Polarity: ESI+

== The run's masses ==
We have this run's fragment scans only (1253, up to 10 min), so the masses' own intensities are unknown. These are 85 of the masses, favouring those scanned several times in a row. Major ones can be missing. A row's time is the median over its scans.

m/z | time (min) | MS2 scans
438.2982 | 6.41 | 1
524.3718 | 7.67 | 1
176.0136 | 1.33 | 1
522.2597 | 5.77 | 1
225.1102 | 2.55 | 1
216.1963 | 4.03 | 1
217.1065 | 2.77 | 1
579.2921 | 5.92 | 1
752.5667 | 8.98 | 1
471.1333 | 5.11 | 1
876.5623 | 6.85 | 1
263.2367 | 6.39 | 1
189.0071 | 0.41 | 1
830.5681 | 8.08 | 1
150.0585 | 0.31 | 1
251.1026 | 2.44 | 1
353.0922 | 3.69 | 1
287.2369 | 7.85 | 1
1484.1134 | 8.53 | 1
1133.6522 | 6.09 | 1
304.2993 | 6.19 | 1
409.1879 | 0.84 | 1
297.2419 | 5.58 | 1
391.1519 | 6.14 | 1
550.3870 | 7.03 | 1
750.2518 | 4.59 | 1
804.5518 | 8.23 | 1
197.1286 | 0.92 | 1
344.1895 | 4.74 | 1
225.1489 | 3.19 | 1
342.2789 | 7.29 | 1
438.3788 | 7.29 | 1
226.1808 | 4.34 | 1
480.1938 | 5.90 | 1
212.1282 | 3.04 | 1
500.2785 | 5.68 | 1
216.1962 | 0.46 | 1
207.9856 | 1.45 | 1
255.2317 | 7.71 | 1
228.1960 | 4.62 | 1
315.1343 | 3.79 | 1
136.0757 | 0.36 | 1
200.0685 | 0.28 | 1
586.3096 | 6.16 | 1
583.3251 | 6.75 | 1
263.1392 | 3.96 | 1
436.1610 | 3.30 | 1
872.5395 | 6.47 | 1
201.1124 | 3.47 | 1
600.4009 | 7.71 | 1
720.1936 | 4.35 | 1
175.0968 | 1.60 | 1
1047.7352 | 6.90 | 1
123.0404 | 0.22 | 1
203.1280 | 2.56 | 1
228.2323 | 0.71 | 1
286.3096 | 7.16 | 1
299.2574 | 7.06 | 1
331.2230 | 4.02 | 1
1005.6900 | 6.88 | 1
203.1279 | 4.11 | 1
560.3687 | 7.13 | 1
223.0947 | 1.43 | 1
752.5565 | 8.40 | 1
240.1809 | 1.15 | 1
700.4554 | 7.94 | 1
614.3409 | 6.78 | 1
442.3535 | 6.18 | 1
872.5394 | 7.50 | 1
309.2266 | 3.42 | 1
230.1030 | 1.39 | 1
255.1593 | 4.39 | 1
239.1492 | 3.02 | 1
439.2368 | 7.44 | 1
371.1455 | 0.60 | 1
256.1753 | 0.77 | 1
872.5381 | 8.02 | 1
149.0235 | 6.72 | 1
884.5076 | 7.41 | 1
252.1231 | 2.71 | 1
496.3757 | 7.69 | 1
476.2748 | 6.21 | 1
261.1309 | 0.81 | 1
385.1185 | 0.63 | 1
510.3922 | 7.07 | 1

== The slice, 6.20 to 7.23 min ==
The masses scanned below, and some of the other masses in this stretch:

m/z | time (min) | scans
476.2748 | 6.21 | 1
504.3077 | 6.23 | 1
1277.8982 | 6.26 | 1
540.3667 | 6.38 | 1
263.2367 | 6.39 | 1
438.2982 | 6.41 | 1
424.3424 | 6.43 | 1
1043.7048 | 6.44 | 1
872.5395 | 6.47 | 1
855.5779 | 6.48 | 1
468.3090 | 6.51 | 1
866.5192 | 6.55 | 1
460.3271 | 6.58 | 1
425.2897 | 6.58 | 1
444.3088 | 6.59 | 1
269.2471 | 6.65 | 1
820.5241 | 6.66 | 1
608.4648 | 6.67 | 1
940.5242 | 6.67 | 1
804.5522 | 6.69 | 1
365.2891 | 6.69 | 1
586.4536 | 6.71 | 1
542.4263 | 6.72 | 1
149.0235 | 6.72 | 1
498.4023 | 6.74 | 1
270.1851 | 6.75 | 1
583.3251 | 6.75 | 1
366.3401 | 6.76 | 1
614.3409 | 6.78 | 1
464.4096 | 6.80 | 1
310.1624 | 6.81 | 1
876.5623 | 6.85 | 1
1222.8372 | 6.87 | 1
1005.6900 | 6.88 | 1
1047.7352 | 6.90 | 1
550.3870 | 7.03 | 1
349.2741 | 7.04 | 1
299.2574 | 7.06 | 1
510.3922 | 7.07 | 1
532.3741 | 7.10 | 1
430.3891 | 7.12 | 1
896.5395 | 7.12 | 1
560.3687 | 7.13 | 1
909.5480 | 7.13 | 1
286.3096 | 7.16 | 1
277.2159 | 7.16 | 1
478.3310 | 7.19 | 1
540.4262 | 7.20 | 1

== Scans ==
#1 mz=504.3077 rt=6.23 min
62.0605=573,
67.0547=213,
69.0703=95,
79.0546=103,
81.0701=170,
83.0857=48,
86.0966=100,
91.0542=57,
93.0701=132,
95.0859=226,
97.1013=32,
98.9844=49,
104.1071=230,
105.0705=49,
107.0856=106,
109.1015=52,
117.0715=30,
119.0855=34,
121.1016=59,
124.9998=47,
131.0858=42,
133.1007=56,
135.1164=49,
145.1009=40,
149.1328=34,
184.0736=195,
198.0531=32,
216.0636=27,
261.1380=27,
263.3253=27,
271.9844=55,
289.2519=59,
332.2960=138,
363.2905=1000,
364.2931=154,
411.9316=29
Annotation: Ion formula C25H47NO7P+; adduct and structure open.
Peaks:
- 62.0605 C2H8NO+
- 67.0547 C5H7+
- 69.0703 C5H9+
- 79.0546 C6H7+
- 81.0701 C6H9+
- 83.0857 C6H11+
- 86.0966 C5H12N+
- 91.0542 C7H7+
- 93.0701 C7H9+
- 95.0859 C7H11+
- 98.9844 H4O4P+
- 104.1071 C5H14NO+
- 105.0705 C8H9+
- 107.0856 C8H11+
- 109.1015 C8H13+
- 121.1016 C9H13+
- 124.9998 C2H6O4P+
- 131.0858 C10H11+
- 133.1007 C10H13+
- 135.1164 C10H15+
- 184.0736 C5H15NO4P+
- 289.2519 C20H33O+
- 332.2960 C22H38NO+
- 363.2905 C23H39O3+

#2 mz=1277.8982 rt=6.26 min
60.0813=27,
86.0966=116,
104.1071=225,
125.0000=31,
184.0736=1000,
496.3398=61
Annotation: By mass alone: 104.1071 C5H14NO+, 86.0966 C5H12N+.

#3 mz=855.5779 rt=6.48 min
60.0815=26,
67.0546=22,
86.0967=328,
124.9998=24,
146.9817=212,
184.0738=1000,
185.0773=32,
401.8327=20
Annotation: Tentatively the lipid PC 42:10 (C50H80NO8P, [M+H]+). The selected precursor is its M+1 isotope peak.

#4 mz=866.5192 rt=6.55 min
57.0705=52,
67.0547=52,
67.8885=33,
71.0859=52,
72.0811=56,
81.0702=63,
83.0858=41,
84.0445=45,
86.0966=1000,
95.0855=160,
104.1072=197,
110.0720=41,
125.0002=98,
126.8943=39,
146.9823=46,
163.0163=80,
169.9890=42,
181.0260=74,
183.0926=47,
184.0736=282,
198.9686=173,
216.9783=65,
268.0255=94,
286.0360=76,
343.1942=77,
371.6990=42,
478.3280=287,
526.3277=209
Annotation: By mass alone: 104.1072 C5H14NO+, 95.0855 C7H11+, 86.0966 C5H12N+, 81.0702 C6H9+, 72.0811 C4H10N+, 71.0859 C5H11+, 67.0547 C5H7+, 57.0705 C4H9+.

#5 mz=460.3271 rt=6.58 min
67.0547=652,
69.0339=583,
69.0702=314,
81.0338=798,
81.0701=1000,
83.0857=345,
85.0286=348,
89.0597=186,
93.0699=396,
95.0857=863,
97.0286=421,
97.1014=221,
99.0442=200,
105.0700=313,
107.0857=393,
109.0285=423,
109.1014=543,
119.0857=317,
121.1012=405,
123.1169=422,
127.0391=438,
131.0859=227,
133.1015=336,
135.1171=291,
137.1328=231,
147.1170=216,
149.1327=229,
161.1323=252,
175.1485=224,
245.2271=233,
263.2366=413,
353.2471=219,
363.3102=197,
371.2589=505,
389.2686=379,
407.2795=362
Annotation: Tentatively the lipid FA 18:2 ester of glucose (C24H42O7, [M+NH4]+).
Peaks:
- 67.0547 C5H7+
- 69.0339 C4H5O+
- 69.0702 C5H9+
- 81.0338 C5H5O+
- 81.0701 C6H9+
- 83.0857 C6H11+
- 85.0286 C4H5O2+
- 93.0699 C7H9+
- 95.0857 C7H11+
- 97.0286 C5H5O2+
- 97.1014 C7H13+
- 99.0442 C5H7O2+
- 105.0700 C8H9+
- 107.0857 C8H11+
- 109.0285 C6H5O2+
- 109.1014 C8H13+
- 119.0857 C9H11+
- 121.1012 C9H13+
- 123.1169 C9H15+
- 127.0391 C6H7O3+
- 131.0859 C10H11+
- 133.1015 C10H13+
- 135.1171 C10H15+
- 137.1328 C10H17+
- 147.1170 C11H15+
- 149.1327 C11H17+
- 161.1323 C12H17+
- 175.1485 C13H19+
- 245.2271 C18H29+
- 263.2366 C18H31O+
- 363.3102 C20H43O5+ (loss of C4H3NO2)
- 371.2589 C24H35O3+
- 389.2686 C24H37O4+
- 407.2795 C24H39O5+ (loss of 2 H2O + NH3)

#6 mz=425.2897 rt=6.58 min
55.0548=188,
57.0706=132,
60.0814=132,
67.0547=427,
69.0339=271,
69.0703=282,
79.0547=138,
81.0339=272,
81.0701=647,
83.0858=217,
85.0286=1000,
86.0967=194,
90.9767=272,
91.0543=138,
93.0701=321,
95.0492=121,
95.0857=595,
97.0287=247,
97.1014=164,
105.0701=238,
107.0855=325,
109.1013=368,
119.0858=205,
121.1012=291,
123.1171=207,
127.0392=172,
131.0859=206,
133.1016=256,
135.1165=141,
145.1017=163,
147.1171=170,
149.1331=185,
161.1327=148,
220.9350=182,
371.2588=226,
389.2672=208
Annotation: Appears at about the same time as scan 5, and together they fit one molecule, C24H42O7, as [M+NH4]+ there and [M+H-H2O]+ here. Going by this scan only: Mass differences fit 3 H2O to 371.2588. By mass alone: 161.1327 C12H17+, 149.1331 C11H17+, 147.1171 C11H15+, 145.1017 C11H13+, 135.1165 C10H15+, 133.1016 C10H13+, 131.0859 C10H11+, 127.0392 C6H7O3+, 123.1171 C9H15+, 121.1012 C9H13+, 119.0858 C9H11+, 109.1013 C8H13+, 107.0855 C8H11+, 105.0701 C8H9+, 97.1014 C7H13+, 97.0287 C5H5O2+, 95.0857 C7H11+, 95.0492 C6H7O+, 93.0701 C7H9+, 91.0543 C7H7+, 86.0967 C5H12N+, 85.0286 C4H5O2+, 83.0858 C6H11+, 81.0701 C6H9+, 81.0339 C5H5O+, 79.0547 C6H7+, 69.0703 C5H9+, 69.0339 C4H5O+, 67.0547 C5H7+, 60.0814 C3H10N+, 57.0706 C4H9+, 55.0548 C4H7+.

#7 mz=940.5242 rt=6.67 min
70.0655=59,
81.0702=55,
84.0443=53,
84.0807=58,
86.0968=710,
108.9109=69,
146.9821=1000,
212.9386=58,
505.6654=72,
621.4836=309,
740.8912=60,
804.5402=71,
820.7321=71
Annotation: By mass alone: 86.0968 C5H12N+, 84.0807 C5H10N+, 84.0443 C4H6NO+, 81.0702 C6H9+, 70.0655 C4H8N+.

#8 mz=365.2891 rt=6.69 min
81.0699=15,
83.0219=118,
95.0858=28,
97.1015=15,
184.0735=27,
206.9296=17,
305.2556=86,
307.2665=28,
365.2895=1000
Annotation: By mass alone: 97.1015 C7H13+, 95.0858 C7H11+, 81.0699 C6H9+.

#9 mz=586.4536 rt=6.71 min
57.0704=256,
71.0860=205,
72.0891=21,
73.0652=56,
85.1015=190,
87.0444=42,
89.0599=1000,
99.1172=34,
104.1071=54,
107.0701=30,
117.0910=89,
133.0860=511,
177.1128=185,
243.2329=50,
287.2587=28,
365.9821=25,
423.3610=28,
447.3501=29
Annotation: Ion formula C29H64NO10+; adduct and structure open.
Peaks:
- 57.0704 C4H9+
- 71.0860 C5H11+
- 73.0652 C4H9O+
- 85.1015 C6H13+
- 87.0444 C4H7O2+
- 89.0599 C4H9O2+
- 117.0910 C6H13O2+
- 133.0860 C6H13O3+
- 177.1128 C8H17O4+
- 243.2329 C15H31O2+

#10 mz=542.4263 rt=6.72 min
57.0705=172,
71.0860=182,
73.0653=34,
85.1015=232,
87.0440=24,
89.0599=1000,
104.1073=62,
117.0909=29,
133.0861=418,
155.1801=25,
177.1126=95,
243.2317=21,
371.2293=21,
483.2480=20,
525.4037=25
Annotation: Ion formula C27H60NO9+; adduct and structure open.
Peaks:
- 57.0705 C4H9+
- 71.0860 C5H11+
- 85.1015 C6H13+
- 89.0599 C4H9O2+
- 133.0861 C6H13O3+
- 177.1126 C8H17O4+

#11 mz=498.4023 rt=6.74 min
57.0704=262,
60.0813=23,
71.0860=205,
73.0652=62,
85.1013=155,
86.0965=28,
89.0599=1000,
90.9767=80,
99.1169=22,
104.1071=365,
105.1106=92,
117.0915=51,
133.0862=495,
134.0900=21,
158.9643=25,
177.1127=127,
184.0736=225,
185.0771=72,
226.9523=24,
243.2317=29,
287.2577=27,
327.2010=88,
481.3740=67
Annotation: Ion formula C25H56NO8+; adduct and structure open.
Peaks:
- 57.0704 C4H9+
- 71.0860 C5H11+
- 73.0652 C4H9O+
- 85.1013 C6H13+
- 89.0599 C4H9O2+
- 117.0915 C6H13O2+
- 133.0862 C6H13O3+
- 177.1127 C8H17O4+
- 327.2010 C14H31O8+
- 481.3740 C25H53O8+ (loss of NH3)

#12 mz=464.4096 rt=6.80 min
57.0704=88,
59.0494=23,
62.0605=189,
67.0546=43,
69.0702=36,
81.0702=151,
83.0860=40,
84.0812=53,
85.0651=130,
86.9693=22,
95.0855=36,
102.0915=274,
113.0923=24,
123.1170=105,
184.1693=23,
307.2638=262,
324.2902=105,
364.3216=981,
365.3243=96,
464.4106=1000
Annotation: Ion C29H54NO3+, likely [M+H]+ of C29H53NO3; structure open.
Peaks:
- 57.0704 C4H9+
- 62.0605 C2H8NO+
- 67.0546 C5H7+
- 81.0702 C6H9+
- 83.0860 C6H11+
- 84.0812 C5H10N+
- 85.0651 C5H9O+
- 102.0915 C5H12NO+
- 123.1170 C9H15+
- 307.2638 C20H35O2+
- 324.2902 C20H38NO2+
- 364.3216 C23H42NO2+
- 464.4106 C29H54NO3+ (precursor)
Structure candidates for C29H53NO3 [M+H]+, most likely first:
- CCCCCC=CCC=CCCCCCCCC(=O)OCCN1C(C)(C)CC(O)CC1(C)C (in silico) (0.20)
- not listed (0.80)

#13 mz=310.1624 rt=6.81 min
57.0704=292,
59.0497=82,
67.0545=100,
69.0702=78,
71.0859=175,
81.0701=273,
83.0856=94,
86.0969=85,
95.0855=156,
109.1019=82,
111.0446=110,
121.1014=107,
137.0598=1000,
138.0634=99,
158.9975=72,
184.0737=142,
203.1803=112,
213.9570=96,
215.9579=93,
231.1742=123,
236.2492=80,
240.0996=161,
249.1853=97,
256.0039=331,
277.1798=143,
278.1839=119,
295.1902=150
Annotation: By mass alone: 121.1014 C9H13+, 111.0446 C6H7O2+, 109.1019 C8H13+, 95.0855 C7H11+, 86.0969 C5H12N+, 83.0856 C6H11+, 81.0701 C6H9+, 71.0859 C5H11+, 69.0702 C5H9+, 67.0545 C5H7+, 59.0497 C3H7O+, 57.0704 C4H9+.

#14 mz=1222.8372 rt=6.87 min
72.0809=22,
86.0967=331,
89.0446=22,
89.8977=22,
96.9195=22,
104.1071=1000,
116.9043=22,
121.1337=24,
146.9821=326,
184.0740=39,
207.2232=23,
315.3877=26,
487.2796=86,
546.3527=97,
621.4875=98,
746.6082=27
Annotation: By mass alone: 104.1071 C5H14NO+, 86.0967 C5H12N+.

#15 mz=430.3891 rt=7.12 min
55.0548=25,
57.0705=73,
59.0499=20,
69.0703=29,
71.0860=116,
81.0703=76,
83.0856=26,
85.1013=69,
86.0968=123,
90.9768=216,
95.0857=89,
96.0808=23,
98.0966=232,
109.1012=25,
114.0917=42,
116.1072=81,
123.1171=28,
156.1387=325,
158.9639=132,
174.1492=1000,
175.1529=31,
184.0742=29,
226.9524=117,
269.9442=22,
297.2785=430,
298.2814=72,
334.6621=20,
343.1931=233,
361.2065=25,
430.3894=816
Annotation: Ion C25H52NO4+, likely [M+H]+ of C25H51NO4; structure open.
Peaks:
- 57.0705 C4H9+
- 71.0860 C5H11+
- 81.0703 C6H9+
- 85.1013 C6H13+
- 86.0968 C5H12N+
- 95.0857 C7H11+
- 98.0966 C6H12N+
- 114.0917 C6H12NO+
- 116.1072 C6H14NO+
- 156.1387 C9H18NO+
- 174.1492 C9H20NO2+
- 297.2785 C19H37O2+
- 430.3894 C25H52NO4+ (precursor)
Structure candidates for C25H51NO4 [M+H]+, most likely first:
- CCCCCCCCCCCCCCCC(=O)OC(C)CN(CC(C)O)CC(C)O (in silico) (0.13)
- not listed (0.87)

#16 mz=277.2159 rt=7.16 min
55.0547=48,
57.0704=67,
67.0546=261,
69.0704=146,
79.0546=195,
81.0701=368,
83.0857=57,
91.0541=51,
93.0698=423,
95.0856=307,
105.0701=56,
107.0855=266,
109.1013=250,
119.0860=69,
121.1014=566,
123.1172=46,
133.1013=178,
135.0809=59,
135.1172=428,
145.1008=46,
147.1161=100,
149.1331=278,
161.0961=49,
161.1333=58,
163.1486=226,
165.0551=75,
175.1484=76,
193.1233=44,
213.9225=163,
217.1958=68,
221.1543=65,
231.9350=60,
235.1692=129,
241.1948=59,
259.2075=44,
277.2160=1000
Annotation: C18H30O3, seen as [M+H-H2O]+: FA 18:3;O. Only the carbons, unsaturation and extra oxygens of the chain are known.
Peaks:
- 55.0547 C4H7+
- 57.0704 C4H9+
- 67.0546 C5H7+
- 69.0704 C5H9+
- 79.0546 C6H7+
- 81.0701 C6H9+
- 83.0857 C6H11+
- 91.0541 C7H7+
- 93.0698 C7H9+
- 95.0856 C7H11+
- 105.0701 C8H9+
- 107.0855 C8H11+
- 109.1013 C8H13+
- 119.0860 C9H11+
- 121.1014 C9H13+
- 123.1172 C9H15+
- 133.1013 C10H13+
- 135.0809 C9H11O+
- 135.1172 C10H15+
- 145.1008 C11H13+
- 147.1161 C11H15+
- 149.1331 C11H17+
- 161.1333 C12H17+
- 163.1486 C12H19+
- 235.1692 C15H23O2+ (loss of C3H6)
- 277.2160 C18H29O2+ (precursor)

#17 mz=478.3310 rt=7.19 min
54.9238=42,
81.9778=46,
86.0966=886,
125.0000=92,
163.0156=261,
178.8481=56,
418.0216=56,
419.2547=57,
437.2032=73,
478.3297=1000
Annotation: Ion formula C24H49NO6P+; adduct and structure open.
Peaks:
- 86.0966 C5H12N+
- 125.0000 C2H6O4P+
- 163.0156 C5H8O4P+
- 419.2547 C21H40O6P+ (loss of C3H9N)
- 478.3297 C24H49NO6P+ (precursor)

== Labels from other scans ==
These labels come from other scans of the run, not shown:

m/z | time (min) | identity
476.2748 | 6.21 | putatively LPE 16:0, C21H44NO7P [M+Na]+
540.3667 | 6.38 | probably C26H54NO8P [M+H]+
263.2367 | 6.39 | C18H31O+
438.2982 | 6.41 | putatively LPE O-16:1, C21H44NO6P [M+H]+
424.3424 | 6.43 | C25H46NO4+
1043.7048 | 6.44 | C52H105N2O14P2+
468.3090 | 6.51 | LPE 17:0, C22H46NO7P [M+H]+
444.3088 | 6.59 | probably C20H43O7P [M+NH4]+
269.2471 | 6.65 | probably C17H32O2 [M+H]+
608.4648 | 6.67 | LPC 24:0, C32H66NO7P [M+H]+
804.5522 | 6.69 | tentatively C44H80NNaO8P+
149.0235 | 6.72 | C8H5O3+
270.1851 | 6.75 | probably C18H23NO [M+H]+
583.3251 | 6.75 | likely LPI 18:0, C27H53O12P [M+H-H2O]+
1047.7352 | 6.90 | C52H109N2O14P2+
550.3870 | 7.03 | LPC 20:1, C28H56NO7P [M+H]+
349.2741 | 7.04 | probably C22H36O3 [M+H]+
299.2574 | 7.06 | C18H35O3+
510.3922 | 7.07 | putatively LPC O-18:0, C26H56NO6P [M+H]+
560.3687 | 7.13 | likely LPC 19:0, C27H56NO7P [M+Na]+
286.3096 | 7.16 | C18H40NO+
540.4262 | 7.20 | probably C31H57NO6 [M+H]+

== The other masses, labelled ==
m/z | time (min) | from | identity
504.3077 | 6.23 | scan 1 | C25H47NO7P+
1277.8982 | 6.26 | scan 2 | not assigned
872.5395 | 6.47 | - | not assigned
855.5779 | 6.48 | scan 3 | perhaps an isotope peak of C50H81NO8P+
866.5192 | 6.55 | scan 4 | not assigned
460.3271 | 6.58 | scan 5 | tentatively FA 18:2 ester of glucose, C24H42O7 [M+NH4]+
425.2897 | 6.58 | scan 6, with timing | probably [M+H-H2O]+ of the molecule that gives 460.3271 (tentatively FA 18:2 ester of glucose)
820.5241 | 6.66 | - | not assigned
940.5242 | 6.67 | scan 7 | not assigned
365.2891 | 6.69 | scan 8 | not assigned
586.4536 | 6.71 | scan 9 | C29H64NO10+
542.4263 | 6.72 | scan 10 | C27H60NO9+
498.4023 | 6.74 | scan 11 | C25H56NO8+
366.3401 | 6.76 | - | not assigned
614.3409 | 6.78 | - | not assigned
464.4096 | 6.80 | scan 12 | probably C29H53NO3 [M+H]+
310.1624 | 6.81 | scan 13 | not assigned
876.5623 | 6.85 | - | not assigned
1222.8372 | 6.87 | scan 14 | not assigned
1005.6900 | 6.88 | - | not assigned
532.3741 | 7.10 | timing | probably [M+Na]+ of the molecule that gives 510.3922 (putatively LPC O-18:0)
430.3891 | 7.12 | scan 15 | probably C25H51NO4 [M+H]+
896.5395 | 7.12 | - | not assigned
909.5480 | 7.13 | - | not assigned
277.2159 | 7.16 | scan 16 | putatively FA 18:3;O, C18H30O3 [M+H-H2O]+
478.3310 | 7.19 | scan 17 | C24H49NO6P+

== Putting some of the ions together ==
- At 6.58 min, 2 masses probably come from one molecule, tentatively FA 18:2 ester of glucose (C24H42O7): 460.3271 [M+NH4]+ and 425.2897 [M+H-H2O]+.
- At 7.07 min, 2 masses probably come from one molecule, putatively LPC O-18:0 (C26H56NO6P): 510.3922 [M+H]+ and 532.3741 [M+Na]+.